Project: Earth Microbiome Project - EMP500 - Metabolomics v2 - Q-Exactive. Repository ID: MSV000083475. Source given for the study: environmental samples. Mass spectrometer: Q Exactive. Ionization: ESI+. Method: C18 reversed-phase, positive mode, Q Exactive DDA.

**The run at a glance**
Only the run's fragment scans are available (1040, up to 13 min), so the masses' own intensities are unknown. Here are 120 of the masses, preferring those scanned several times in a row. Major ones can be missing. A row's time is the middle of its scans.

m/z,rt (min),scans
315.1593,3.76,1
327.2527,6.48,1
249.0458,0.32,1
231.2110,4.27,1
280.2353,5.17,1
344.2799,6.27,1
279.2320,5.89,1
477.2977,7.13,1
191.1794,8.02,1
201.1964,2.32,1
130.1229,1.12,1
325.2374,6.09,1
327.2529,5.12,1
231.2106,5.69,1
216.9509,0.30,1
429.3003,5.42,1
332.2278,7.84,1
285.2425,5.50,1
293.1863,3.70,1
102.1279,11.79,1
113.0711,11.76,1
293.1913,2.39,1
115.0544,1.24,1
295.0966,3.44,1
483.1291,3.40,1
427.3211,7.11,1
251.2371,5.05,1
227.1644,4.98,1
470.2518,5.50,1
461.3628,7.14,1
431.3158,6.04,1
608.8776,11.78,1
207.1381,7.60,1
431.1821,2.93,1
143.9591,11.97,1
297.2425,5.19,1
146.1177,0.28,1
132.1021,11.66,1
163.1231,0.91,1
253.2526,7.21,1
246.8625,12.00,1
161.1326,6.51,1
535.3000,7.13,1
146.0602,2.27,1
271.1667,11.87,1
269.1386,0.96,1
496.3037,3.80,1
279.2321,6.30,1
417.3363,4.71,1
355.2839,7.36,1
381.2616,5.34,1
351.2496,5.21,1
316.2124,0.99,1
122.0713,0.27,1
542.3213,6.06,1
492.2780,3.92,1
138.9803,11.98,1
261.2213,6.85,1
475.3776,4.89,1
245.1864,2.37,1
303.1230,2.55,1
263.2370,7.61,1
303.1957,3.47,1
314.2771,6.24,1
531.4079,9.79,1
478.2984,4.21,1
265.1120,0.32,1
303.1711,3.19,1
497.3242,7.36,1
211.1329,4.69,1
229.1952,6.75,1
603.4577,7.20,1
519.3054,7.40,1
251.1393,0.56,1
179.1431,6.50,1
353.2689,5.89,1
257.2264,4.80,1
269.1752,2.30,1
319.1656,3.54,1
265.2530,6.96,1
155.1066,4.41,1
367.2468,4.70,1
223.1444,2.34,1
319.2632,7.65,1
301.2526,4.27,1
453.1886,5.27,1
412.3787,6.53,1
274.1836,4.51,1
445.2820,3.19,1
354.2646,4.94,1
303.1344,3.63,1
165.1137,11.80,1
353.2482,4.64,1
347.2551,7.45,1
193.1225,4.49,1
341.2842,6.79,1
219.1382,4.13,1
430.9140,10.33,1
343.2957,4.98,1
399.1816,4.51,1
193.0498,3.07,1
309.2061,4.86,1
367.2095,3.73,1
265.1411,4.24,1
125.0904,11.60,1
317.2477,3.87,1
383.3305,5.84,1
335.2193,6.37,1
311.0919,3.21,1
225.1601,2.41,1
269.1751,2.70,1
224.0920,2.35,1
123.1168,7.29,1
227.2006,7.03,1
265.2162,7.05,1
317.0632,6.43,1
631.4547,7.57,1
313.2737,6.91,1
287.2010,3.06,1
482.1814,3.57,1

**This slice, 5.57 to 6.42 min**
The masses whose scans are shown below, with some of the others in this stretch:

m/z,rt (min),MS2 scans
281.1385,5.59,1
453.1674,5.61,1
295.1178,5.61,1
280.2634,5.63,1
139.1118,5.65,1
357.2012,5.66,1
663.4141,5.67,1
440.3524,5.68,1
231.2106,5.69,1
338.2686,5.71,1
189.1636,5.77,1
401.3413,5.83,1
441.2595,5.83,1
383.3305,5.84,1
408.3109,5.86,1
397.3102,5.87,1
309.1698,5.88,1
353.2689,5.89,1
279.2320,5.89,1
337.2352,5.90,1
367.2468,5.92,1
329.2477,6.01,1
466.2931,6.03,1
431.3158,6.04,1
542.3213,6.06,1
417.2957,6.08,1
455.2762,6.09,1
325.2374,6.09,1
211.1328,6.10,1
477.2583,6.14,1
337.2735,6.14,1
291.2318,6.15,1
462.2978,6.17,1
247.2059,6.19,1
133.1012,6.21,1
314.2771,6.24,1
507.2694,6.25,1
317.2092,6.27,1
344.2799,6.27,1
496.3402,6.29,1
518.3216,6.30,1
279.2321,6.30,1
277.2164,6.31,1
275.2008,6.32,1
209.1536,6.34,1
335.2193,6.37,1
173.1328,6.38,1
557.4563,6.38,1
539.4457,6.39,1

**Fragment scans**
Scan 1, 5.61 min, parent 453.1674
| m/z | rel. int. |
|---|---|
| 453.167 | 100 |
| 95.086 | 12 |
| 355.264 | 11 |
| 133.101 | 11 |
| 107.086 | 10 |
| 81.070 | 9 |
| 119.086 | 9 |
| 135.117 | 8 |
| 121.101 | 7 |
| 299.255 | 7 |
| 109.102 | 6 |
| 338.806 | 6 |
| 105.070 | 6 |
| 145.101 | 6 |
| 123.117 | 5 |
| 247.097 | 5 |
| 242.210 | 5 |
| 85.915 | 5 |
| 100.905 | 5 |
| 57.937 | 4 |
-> Tentative composition C24H30KO6+.
Peak assignments: m/z 453.167 C24H30KO6+ precursor; m/z 247.097 C14H15O4+; m/z 145.101 C11H13+; m/z 135.117 C10H15+; m/z 133.101 C10H13+; m/z 123.117 C9H15+; m/z 119.086 C9H11+; m/z 109.102 C8H13+; m/z 107.086 C8H11+; m/z 105.070 C8H9+; m/z 95.086 C7H11+; m/z 81.070 C6H9+

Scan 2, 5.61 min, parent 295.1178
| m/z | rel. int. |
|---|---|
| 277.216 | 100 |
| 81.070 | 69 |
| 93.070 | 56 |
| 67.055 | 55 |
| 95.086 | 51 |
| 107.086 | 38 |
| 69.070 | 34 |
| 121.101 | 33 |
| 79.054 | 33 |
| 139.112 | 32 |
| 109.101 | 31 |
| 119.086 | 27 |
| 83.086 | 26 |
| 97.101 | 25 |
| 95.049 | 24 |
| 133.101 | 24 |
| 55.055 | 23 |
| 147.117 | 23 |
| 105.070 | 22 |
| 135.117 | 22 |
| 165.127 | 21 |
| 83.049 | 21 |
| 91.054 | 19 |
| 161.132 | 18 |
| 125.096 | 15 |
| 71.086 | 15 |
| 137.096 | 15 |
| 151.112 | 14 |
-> Tentative composition C15H19O6+.
Peak assignments: m/z 165.127 C11H17O+; m/z 161.132 C12H17+; m/z 151.112 C10H15O+; m/z 147.117 C11H15+; m/z 139.112 C9H15O+; m/z 137.096 C9H13O+; m/z 135.117 C10H15+; m/z 133.101 C10H13+; m/z 125.096 C8H13O+; m/z 119.086 C9H11+; m/z 109.101 C8H13+; m/z 107.086 C8H11+; m/z 105.070 C8H9+; m/z 97.101 C7H13+; m/z 95.086 C7H11+; m/z 95.049 C6H7O+; m/z 93.070 C7H9+; m/z 91.054 C7H7+; m/z 83.086 C6H11+; m/z 83.049 C5H7O+; m/z 81.070 C6H9+; m/z 79.054 C6H7+; m/z 71.086 C5H11+; m/z 69.070 C5H9+; m/z 67.055 C5H7+; m/z 55.055 C4H7+

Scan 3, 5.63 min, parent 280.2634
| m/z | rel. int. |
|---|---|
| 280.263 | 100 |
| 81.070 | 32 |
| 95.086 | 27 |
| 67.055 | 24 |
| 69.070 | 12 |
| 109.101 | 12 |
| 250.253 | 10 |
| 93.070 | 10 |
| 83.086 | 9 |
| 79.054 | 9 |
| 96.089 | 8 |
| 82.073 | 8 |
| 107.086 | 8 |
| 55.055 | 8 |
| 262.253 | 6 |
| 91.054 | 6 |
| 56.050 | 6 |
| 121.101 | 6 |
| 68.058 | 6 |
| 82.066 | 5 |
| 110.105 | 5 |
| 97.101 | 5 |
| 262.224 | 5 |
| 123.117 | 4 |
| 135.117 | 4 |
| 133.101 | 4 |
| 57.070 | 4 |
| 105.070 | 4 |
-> Tentatively the lipid SPB 18:2;O2 (C18H35NO2, [M+H-H2O]+).
Peak assignments: m/z 280.263 C18H34NO+ precursor; m/z 262.253 C18H32N+ (H2O lost); m/z 250.253 C17H32N+ (CH2O lost); m/z 135.117 C10H15+; m/z 133.101 C10H13+; m/z 123.117 C9H15+; m/z 109.101 C8H13+; m/z 107.086 C8H11+; m/z 105.070 C8H9+; m/z 97.101 C7H13+; m/z 95.086 C7H11+; m/z 93.070 C7H9+; m/z 91.054 C7H7+; m/z 83.086 C6H11+; m/z 82.066 C5H8N+; m/z 81.070 C6H9+; m/z 79.054 C6H7+; m/z 69.070 C5H9+; m/z 67.055 C5H7+; m/z 57.070 C4H9+; m/z 56.050 C3H6N+; m/z 55.055 C4H7+

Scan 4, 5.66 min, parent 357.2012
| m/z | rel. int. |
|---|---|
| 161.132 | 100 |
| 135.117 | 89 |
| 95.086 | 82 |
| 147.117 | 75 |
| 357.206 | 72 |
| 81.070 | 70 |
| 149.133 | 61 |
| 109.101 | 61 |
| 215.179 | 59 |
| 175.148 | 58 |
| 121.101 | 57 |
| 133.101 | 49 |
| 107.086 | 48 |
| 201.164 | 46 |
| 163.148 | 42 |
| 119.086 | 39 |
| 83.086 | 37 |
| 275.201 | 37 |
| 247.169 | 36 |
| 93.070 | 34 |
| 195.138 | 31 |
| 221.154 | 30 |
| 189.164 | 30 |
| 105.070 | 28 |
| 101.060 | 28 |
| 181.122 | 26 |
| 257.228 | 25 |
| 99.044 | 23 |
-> Candidate ion formulas, none certain: C17H29N2O6+ 0.15. Small ions: 163.148 C12H19+, 161.132 C12H17+, 149.133 C11H17+, 147.117 C11H15+, 135.117 C10H15+, 133.101 C10H13+, 119.086 C9H11+, 109.101 C8H13+, 107.086 C8H11+, 105.070 C8H9+, 101.060 C5H9O2+, 99.044 C5H7O2+, 95.086 C7H11+, 93.070 C7H9+, 83.086 C6H11+, 81.070 C6H9+.

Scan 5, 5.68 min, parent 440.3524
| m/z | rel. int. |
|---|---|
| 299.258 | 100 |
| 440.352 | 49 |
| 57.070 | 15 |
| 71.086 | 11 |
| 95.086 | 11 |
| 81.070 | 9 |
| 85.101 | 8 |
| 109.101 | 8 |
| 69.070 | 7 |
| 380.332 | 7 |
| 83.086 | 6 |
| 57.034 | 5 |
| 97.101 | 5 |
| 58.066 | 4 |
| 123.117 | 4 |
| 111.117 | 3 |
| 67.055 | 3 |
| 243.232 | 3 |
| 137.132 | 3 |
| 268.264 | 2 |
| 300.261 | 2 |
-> Tentative composition C29H46NO2+. This ion alone may not settle the call.

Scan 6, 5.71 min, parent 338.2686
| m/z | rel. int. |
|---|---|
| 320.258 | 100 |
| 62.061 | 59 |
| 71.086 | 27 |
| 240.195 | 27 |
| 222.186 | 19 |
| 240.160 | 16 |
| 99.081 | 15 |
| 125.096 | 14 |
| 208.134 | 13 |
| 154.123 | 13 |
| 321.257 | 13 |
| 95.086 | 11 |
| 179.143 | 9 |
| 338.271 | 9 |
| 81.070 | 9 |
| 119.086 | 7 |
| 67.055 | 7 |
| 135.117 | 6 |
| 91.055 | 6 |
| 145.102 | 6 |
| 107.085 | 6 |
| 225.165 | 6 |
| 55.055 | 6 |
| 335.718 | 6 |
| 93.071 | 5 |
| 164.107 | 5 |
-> Likely the lipid NAE 18:3;O (C20H35NO3, [M+H]+).
Peak assignments: m/z 338.271 C20H36NO3+ precursor; m/z 320.258 C20H34NO2+ (H2O lost); m/z 240.195 C14H26NO2+ (C6H10O lost); m/z 240.160 C13H22NO3+ (C7H14 lost); m/z 222.186 C14H24NO+; m/z 208.134 C12H18NO2+; m/z 179.143 C12H19O+; m/z 164.107 C10H14NO+; m/z 154.123 C9H16NO+; m/z 145.102 C11H13+; m/z 135.117 C10H15+; m/z 125.096 C8H13O+; m/z 119.086 C9H11+; m/z 107.085 C8H11+; m/z 99.081 C6H11O+; m/z 95.086 C7H11+; m/z 93.071 C7H9+; m/z 91.055 C7H7+; m/z 81.070 C6H9+; m/z 71.086 C5H11+; m/z 67.055 C5H7+; m/z 62.061 C2H8NO+; m/z 55.055 C4H7+

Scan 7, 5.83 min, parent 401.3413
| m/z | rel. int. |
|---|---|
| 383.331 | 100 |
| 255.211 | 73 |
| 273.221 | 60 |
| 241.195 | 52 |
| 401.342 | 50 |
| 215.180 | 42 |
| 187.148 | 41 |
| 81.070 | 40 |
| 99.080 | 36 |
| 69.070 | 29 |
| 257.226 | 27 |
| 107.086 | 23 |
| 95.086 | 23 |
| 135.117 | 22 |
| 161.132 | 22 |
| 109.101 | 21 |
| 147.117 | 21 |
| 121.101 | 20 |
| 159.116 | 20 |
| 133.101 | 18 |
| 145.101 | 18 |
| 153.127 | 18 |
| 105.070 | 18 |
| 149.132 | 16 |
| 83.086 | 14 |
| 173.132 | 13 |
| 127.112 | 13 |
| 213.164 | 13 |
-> Losses from the precursor: H2O to 383.331. Small ions: 173.132 C13H17+, 161.132 C12H17+, 153.127 C10H17O+, 149.132 C11H17+, 147.117 C11H15+, 135.117 C10H15+, 133.101 C10H13+, 127.112 C8H15O+, 109.101 C8H13+, 107.086 C8H11+, 105.070 C8H9+, 99.080 C6H11O+, 95.086 C7H11+, 83.086 C6H11+, 81.070 C6H9+, 69.070 C5H9+.

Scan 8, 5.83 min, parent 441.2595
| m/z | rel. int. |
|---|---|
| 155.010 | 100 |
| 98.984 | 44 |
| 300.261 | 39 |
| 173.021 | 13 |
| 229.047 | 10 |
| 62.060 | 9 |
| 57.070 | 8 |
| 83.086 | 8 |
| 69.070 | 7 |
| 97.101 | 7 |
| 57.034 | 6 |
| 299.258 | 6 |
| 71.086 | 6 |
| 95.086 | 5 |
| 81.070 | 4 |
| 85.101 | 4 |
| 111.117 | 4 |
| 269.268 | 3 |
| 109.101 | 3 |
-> Tentatively the lipid LPG O-14:1 (C20H41O8P, [M+H]+).
Peak assignments: m/z 299.258 C18H35O3+; m/z 229.047 C6H14O7P+; m/z 173.021 C3H10O6P+; m/z 155.010 C3H8O5P+; m/z 98.984 H4O4P+; m/z 97.101 C7H13+; m/z 95.086 C7H11+; m/z 83.086 C6H11+; m/z 71.086 C5H11+; m/z 69.070 C5H9+; m/z 57.070 C4H9+; m/z 57.034 C3H5O+

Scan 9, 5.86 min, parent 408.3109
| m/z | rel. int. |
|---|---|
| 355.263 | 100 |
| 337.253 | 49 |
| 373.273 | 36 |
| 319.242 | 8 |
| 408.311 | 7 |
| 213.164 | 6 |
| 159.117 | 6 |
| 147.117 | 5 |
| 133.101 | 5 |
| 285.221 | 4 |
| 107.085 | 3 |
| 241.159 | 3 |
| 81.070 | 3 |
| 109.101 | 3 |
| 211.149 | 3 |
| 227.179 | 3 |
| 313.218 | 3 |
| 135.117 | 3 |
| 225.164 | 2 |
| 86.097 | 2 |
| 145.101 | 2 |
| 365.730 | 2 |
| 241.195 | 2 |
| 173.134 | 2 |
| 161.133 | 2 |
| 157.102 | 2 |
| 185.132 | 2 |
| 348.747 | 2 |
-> Ion C24H42NO4+, likely [M+NH4]+ of C24H38O4; structure open.
Possible structures for C24H38O4 [M+NH4]+ (probability): 12alpha-hydroxy-3-oxo-5beta-cholan-24-oate, CC(CCC(=O)O)C1CCC2C3CCC4CC(=O)CCC4(C)C3CC(O)C12C (0.28); 7alpha-hydroxy-3-oxo-5beta-cholan-24-oate, CC(CCC(=O)O)C1CCC2C3C(O)CC4CC(=O)CCC4(C)C3CCC12C (0.21); CC(CCC(=O)O)C1CCC2C3CC(=O)C4CC(O)CCC4(C)C3CCC12C (0.03); none of these (0.48)
Peak assignments: m/z 408.311 C24H42NO4+ precursor; m/z 373.273 C24H37O3+ (H2O + NH3 lost); m/z 355.263 C24H35O2+ (2 H2O + NH3 lost); m/z 337.253 C24H33O+; m/z 319.242 C24H31+; m/z 213.164 C16H21+; m/z 159.117 C12H15+; m/z 147.117 C11H15+; m/z 133.101 C10H13+

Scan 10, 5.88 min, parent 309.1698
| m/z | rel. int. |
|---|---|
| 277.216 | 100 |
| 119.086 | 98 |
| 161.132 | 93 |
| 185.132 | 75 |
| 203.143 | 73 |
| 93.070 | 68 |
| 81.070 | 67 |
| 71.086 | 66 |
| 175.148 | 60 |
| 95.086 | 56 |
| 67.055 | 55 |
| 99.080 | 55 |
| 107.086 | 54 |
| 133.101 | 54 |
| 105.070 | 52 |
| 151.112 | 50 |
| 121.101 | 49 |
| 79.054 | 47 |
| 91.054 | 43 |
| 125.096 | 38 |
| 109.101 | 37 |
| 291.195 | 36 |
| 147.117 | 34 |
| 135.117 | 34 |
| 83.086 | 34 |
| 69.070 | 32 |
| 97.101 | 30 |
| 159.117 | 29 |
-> Ion formula C17H25O5+; adduct and structure open.
Peak assignments: m/z 203.143 C14H19O+; m/z 185.132 C14H17+; m/z 175.148 C13H19+; m/z 161.132 C12H17+; m/z 159.117 C12H15+; m/z 151.112 C10H15O+; m/z 147.117 C11H15+; m/z 135.117 C10H15+; m/z 133.101 C10H13+; m/z 125.096 C8H13O+; m/z 119.086 C9H11+; m/z 109.101 C8H13+; m/z 107.086 C8H11+; m/z 105.070 C8H9+; m/z 99.080 C6H11O+; m/z 97.101 C7H13+; m/z 95.086 C7H11+; m/z 93.070 C7H9+; m/z 91.054 C7H7+; m/z 83.086 C6H11+; m/z 81.070 C6H9+; m/z 79.054 C6H7+; m/z 71.086 C5H11+; m/z 69.070 C5H9+; m/z 67.055 C5H7+

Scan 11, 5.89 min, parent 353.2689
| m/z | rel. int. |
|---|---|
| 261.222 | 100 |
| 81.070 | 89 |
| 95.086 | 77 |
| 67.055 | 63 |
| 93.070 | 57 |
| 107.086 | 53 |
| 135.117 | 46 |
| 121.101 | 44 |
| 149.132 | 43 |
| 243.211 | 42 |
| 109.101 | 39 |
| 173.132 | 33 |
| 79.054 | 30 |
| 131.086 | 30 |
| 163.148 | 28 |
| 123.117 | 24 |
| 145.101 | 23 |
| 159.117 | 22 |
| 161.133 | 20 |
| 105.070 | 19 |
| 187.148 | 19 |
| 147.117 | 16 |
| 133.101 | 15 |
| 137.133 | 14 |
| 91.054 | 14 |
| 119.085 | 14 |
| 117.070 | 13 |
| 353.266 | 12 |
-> Tentatively the lipid MG 18:3 (C21H36O4, [M+H]+).
Peak assignments: m/z 353.266 C21H37O4+ precursor; m/z 261.222 C18H29O+ (C3H8O3 lost); m/z 243.211 C18H27+; m/z 187.148 C14H19+; m/z 173.132 C13H17+; m/z 163.148 C12H19+; m/z 161.133 C12H17+; m/z 159.117 C12H15+; m/z 149.132 C11H17+; m/z 147.117 C11H15+; m/z 145.101 C11H13+; m/z 137.133 C10H17+; m/z 135.117 C10H15+; m/z 133.101 C10H13+; m/z 131.086 C10H11+; m/z 123.117 C9H15+; m/z 119.085 C9H11+; m/z 117.070 C9H9+; m/z 109.101 C8H13+; m/z 107.086 C8H11+; m/z 105.070 C8H9+; m/z 95.086 C7H11+; m/z 93.070 C7H9+; m/z 91.054 C7H7+; m/z 81.070 C6H9+; m/z 79.054 C6H7+; m/z 67.055 C5H7+

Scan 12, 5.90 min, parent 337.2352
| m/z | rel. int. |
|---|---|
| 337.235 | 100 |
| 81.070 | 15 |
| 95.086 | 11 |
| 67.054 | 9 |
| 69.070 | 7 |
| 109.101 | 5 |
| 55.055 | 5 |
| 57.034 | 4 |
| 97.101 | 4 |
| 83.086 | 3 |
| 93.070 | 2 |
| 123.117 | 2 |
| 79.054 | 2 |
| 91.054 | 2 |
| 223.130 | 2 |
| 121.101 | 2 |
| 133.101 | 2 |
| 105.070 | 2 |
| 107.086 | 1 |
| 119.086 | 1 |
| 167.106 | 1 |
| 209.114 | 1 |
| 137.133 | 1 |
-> Tentative composition C18H34NaO4+.
Peak assignments: m/z 337.235 C18H34NaO4+ precursor; m/z 223.130 C11H20NaO3+; m/z 209.114 C10H18NaO3+; m/z 167.106 C10H15O2+; m/z 137.133 C10H17+; m/z 133.101 C10H13+; m/z 123.117 C9H15+; m/z 119.086 C9H11+; m/z 109.101 C8H13+; m/z 107.086 C8H11+; m/z 105.070 C8H9+; m/z 97.101 C7H13+; m/z 95.086 C7H11+; m/z 93.070 C7H9+; m/z 91.054 C7H7+; m/z 83.086 C6H11+; m/z 81.070 C6H9+; m/z 79.054 C6H7+; m/z 69.070 C5H9+; m/z 67.054 C5H7+; m/z 57.034 C3H5O+; m/z 55.055 C4H7+

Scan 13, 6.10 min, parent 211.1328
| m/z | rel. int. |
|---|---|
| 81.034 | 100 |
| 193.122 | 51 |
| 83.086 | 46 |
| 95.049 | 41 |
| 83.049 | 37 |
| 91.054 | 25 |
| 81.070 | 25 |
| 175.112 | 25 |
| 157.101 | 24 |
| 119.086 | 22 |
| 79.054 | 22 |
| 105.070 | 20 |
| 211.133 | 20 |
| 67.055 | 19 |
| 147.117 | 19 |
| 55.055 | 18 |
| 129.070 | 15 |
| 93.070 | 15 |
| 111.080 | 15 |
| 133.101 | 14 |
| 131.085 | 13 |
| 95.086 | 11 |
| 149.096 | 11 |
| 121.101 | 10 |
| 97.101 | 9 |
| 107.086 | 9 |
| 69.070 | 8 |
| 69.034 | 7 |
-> Ion formula C12H19O3+; adduct and structure open.
Peak assignments: m/z 211.133 C12H19O3+ precursor; m/z 193.122 C12H17O2+ (H2O lost); m/z 175.112 C12H15O+ (2 H2O lost); m/z 157.101 C12H13+ (3 H2O lost); m/z 149.096 C10H13O+ (C2H6O2 lost); m/z 147.117 C11H15+ (CH2O2 + H2O lost); m/z 133.101 C10H13+ (C2H6O3 lost); m/z 131.085 C10H11+; m/z 129.070 C10H9+; m/z 119.086 C9H11+ (C3H8O3 lost); m/z 111.080 C7H11O+; m/z 107.086 C8H11+; m/z 105.070 C8H9+; m/z 97.101 C7H13+; m/z 95.086 C7H11+; m/z 95.049 C6H7O+; m/z 93.070 C7H9+; m/z 91.054 C7H7+; m/z 83.086 C6H11+; m/z 83.049 C5H7O+; m/z 81.070 C6H9+; m/z 81.034 C5H5O+; m/z 79.054 C6H7+; m/z 69.070 C5H9+; m/z 69.034 C4H5O+; m/z 67.055 C5H7+; m/z 55.055 C4H7+

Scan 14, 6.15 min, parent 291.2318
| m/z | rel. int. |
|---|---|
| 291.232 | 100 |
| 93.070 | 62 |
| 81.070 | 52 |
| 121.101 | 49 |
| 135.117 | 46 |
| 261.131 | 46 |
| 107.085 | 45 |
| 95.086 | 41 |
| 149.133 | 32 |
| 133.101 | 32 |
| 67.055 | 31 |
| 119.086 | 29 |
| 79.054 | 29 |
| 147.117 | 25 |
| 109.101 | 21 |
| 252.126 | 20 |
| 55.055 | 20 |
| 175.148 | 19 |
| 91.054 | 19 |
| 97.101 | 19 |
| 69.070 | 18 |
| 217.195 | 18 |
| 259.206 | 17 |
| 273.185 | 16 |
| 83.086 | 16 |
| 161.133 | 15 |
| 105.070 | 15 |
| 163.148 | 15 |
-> Ion formula C19H31O2+; adduct and structure open.
Peak assignments: m/z 291.232 C19H31O2+ precursor; m/z 259.206 C18H27O+ (CH4O lost); m/z 217.195 C16H25+ (C3H6O2 lost); m/z 175.148 C13H19+; m/z 163.148 C12H19+; m/z 161.133 C12H17+; m/z 149.133 C11H17+; m/z 147.117 C11H15+; m/z 135.117 C10H15+; m/z 133.101 C10H13+; m/z 119.086 C9H11+; m/z 109.101 C8H13+; m/z 107.085 C8H11+; m/z 105.070 C8H9+; m/z 97.101 C7H13+; m/z 95.086 C7H11+; m/z 93.070 C7H9+; m/z 91.054 C7H7+; m/z 83.086 C6H11+; m/z 81.070 C6H9+; m/z 79.054 C6H7+; m/z 69.070 C5H9+; m/z 67.055 C5H7+; m/z 55.055 C4H7+

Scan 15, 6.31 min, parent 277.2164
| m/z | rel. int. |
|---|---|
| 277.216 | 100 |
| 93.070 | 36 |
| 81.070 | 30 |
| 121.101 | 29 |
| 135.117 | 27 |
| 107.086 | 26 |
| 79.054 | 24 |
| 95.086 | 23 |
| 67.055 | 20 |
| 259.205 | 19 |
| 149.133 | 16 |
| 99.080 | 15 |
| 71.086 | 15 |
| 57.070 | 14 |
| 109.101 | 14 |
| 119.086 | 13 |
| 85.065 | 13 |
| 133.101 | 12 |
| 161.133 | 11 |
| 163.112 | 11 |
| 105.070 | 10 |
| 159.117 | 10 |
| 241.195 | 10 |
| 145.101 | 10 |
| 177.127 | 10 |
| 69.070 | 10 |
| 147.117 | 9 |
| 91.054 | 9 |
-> Ion formula C18H29O2+; adduct and structure open.
Peak assignments: m/z 277.216 C18H29O2+ precursor; m/z 259.205 C18H27O+ (H2O lost); m/z 241.195 C18H25+ (2 H2O lost); m/z 177.127 C12H17O+; m/z 163.112 C11H15O+; m/z 161.133 C12H17+; m/z 159.117 C12H15+; m/z 149.133 C11H17+; m/z 147.117 C11H15+; m/z 145.101 C11H13+; m/z 135.117 C10H15+; m/z 133.101 C10H13+; m/z 119.086 C9H11+; m/z 109.101 C8H13+; m/z 107.086 C8H11+; m/z 105.070 C8H9+; m/z 99.080 C6H11O+; m/z 95.086 C7H11+; m/z 93.070 C7H9+; m/z 91.054 C7H7+; m/z 85.065 C5H9O+; m/z 81.070 C6H9+; m/z 79.054 C6H7+; m/z 71.086 C5H11+; m/z 69.070 C5H9+; m/z 67.055 C5H7+; m/z 57.070 C4H9+

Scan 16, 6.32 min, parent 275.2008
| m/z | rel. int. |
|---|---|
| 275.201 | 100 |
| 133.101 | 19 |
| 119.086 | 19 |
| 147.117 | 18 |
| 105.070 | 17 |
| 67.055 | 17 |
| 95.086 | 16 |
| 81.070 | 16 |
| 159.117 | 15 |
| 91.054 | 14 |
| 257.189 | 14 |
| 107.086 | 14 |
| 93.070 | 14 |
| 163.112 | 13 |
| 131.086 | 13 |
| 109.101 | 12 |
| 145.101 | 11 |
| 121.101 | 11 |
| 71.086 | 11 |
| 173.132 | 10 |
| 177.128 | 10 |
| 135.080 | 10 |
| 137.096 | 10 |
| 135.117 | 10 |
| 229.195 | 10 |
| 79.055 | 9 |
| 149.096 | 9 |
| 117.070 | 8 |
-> Ion formula C18H27O2+; adduct and structure open.
Peak assignments: m/z 275.201 C18H27O2+ precursor; m/z 229.195 C17H25+ (CH2O2 lost); m/z 177.128 C12H17O+ (C6H10O lost); m/z 173.132 C13H17+; m/z 163.112 C11H15O+; m/z 159.117 C12H15+; m/z 149.096 C10H13O+; m/z 147.117 C11H15+; m/z 145.101 C11H13+; m/z 137.096 C9H13O+; m/z 135.117 C10H15+; m/z 135.080 C9H11O+; m/z 133.101 C10H13+; m/z 131.086 C10H11+; m/z 119.086 C9H11+; m/z 117.070 C9H9+; m/z 109.101 C8H13+; m/z 107.086 C8H11+; m/z 105.070 C8H9+; m/z 95.086 C7H11+; m/z 93.070 C7H9+; m/z 91.054 C7H7+; m/z 81.070 C6H9+; m/z 79.055 C6H7+; m/z 71.086 C5H11+; m/z 67.055 C5H7+

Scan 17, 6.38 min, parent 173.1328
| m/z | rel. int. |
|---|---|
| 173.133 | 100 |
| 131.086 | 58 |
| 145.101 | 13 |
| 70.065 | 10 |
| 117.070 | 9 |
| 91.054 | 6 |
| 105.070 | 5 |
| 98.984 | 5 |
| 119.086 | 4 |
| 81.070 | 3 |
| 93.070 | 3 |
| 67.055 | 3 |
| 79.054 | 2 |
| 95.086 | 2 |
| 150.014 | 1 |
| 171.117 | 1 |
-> Losses from the precursor: C2H4 to 145.101, C3H6 to 131.086, C4H8 to 117.070. Small ions: 145.101 C11H13+, 131.086 C10H11+, 119.086 C9H11+, 117.070 C9H9+, 105.070 C8H9+, 93.070 C7H9+, 91.054 C7H7+, 81.070 C6H9+.

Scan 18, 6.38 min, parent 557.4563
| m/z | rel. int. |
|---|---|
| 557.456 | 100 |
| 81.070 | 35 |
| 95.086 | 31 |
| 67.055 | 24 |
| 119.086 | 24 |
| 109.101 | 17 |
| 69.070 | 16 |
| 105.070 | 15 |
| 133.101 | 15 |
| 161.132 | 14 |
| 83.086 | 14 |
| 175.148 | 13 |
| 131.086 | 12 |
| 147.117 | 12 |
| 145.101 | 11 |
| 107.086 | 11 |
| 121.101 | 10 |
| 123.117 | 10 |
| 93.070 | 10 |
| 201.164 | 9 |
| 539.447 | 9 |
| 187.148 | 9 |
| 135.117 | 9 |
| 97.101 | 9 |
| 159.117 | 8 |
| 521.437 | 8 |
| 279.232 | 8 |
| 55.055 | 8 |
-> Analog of DG 36:6; mass difference -56.0262, -C3H4O. 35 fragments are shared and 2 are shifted. That gives C36H60O4 ([M+H]+). The scaffold is a hypothesis.
Peak assignments: m/z 557.456 C36H61O4+ precursor; m/z 279.232 C18H31O2+; m/z 201.164 C15H21+; m/z 187.148 C14H19+; m/z 175.148 C13H19+; m/z 161.132 C12H17+; m/z 159.117 C12H15+; m/z 147.117 C11H15+; m/z 145.101 C11H13+; m/z 135.117 C10H15+; m/z 133.101 C10H13+; m/z 131.086 C10H11+; m/z 123.117 C9H15+; m/z 119.086 C9H11+; m/z 109.101 C8H13+; m/z 107.086 C8H11+; m/z 105.070 C8H9+; m/z 97.101 C7H13+; m/z 95.086 C7H11+; m/z 93.070 C7H9+; m/z 83.086 C6H11+; m/z 81.070 C6H9+; m/z 69.070 C5H9+; m/z 67.055 C5H7+; m/z 55.055 C4H7+

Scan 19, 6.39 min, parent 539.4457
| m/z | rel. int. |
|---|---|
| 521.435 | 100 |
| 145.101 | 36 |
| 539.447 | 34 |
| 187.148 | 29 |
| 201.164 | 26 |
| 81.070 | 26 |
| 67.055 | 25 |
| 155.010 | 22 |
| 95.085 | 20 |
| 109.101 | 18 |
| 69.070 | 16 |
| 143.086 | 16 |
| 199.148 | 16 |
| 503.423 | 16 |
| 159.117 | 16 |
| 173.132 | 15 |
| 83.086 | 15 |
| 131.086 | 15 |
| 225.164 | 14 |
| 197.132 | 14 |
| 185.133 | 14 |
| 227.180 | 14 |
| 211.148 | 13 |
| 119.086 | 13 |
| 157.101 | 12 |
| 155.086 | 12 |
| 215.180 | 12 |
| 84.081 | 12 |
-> Elutes with scan 18, and together they fit one molecule, C36H60O4, as [M+H]+ there and [M+H-H2O]+ here. So this ion is probably C36H59O3+.
Peak assignments: m/z 539.447 C36H59O3+ precursor; m/z 521.435 C36H57O2+ (H2O lost); m/z 227.180 C17H23+; m/z 225.164 C17H21+; m/z 215.180 C16H23+; m/z 211.148 C16H19+; m/z 201.164 C15H21+; m/z 199.148 C15H19+; m/z 197.132 C15H17+; m/z 187.148 C14H19+; m/z 185.133 C14H17+; m/z 173.132 C13H17+; m/z 159.117 C12H15+; m/z 157.101 C12H13+; m/z 155.086 C12H11+; m/z 145.101 C11H13+; m/z 143.086 C11H11+; m/z 131.086 C10H11+; m/z 119.086 C9H11+; m/z 109.101 C8H13+; m/z 95.085 C7H11+; m/z 83.086 C6H11+; m/z 81.070 C6H9+; m/z 69.070 C5H9+; m/z 67.055 C5H7+

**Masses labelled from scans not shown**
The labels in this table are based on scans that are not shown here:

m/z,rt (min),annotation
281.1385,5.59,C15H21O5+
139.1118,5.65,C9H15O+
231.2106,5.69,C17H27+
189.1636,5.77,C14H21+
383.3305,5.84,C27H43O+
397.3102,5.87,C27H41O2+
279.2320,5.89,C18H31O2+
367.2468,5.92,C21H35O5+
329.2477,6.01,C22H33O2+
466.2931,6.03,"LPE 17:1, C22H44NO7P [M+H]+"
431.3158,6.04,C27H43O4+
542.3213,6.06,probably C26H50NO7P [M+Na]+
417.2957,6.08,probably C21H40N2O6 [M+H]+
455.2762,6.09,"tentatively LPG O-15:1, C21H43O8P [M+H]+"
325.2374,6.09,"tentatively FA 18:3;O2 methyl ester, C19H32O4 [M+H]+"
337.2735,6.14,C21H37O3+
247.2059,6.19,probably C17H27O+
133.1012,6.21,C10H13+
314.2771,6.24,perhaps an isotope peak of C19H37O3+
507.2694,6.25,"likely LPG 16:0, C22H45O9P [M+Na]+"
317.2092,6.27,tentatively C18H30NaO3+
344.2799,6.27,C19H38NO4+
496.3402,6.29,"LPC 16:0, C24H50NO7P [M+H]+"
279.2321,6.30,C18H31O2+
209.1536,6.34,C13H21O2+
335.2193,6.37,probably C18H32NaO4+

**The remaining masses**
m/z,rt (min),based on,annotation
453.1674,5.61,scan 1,tentatively C24H30KO6+
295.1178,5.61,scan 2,tentatively C15H19O6+
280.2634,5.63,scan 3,"tentatively SPB 18:2;O2, C18H35NO2 [M+H-H2O]+"
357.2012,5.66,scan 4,unknown
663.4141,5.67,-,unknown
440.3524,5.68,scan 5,tentatively C29H46NO2+
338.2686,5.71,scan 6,"likely NAE 18:3;O, C20H35NO3 [M+H]+"
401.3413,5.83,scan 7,unknown
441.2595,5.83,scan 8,"tentatively LPG O-14:1, C20H41O8P [M+H]+"
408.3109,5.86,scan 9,probably C24H38O4 [M+NH4]+
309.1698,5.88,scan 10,C17H25O5+
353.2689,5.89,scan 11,"tentatively MG 18:3, C21H36O4 [M+H]+"
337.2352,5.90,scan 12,tentatively C18H34NaO4+
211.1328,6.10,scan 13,C12H19O3+
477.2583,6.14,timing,probably [M+Na]+ of the molecule that gives 455.2762 (tentatively LPG O-15:1)
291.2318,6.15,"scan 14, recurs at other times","C19H31O2+ (perhaps background, or a peak's tail)"
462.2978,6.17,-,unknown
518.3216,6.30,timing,probably [M+Na]+ of the molecule that gives 496.3402 (LPC 16:0)
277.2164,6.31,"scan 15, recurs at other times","C18H29O2+ (perhaps background, or a peak's tail)"
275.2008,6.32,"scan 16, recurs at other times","C18H27O2+ (perhaps background, or a peak's tail)"
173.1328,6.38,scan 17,unknown
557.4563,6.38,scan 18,probably C36H60O4 [M+H]+
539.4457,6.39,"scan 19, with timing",probably [M+H-H2O]+ of the molecule that gives 557.4563 (C36H60O4)

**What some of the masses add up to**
- At 6.09 min, 2 masses probably come from one molecule, tentatively LPG O-15:1 (C21H43O8P): 455.2762 [M+H]+ and 477.2583 [M+Na]+.
- At 6.29 min, 2 masses probably come from one molecule, LPC 16:0 (C24H50NO7P): 496.3402 [M+H]+ and 518.3216 [M+Na]+.
- At 6.38 min, 2 masses probably come from one molecule, C36H60O4: 557.4563 [M+H]+ and 539.4457 [M+H-H2O]+.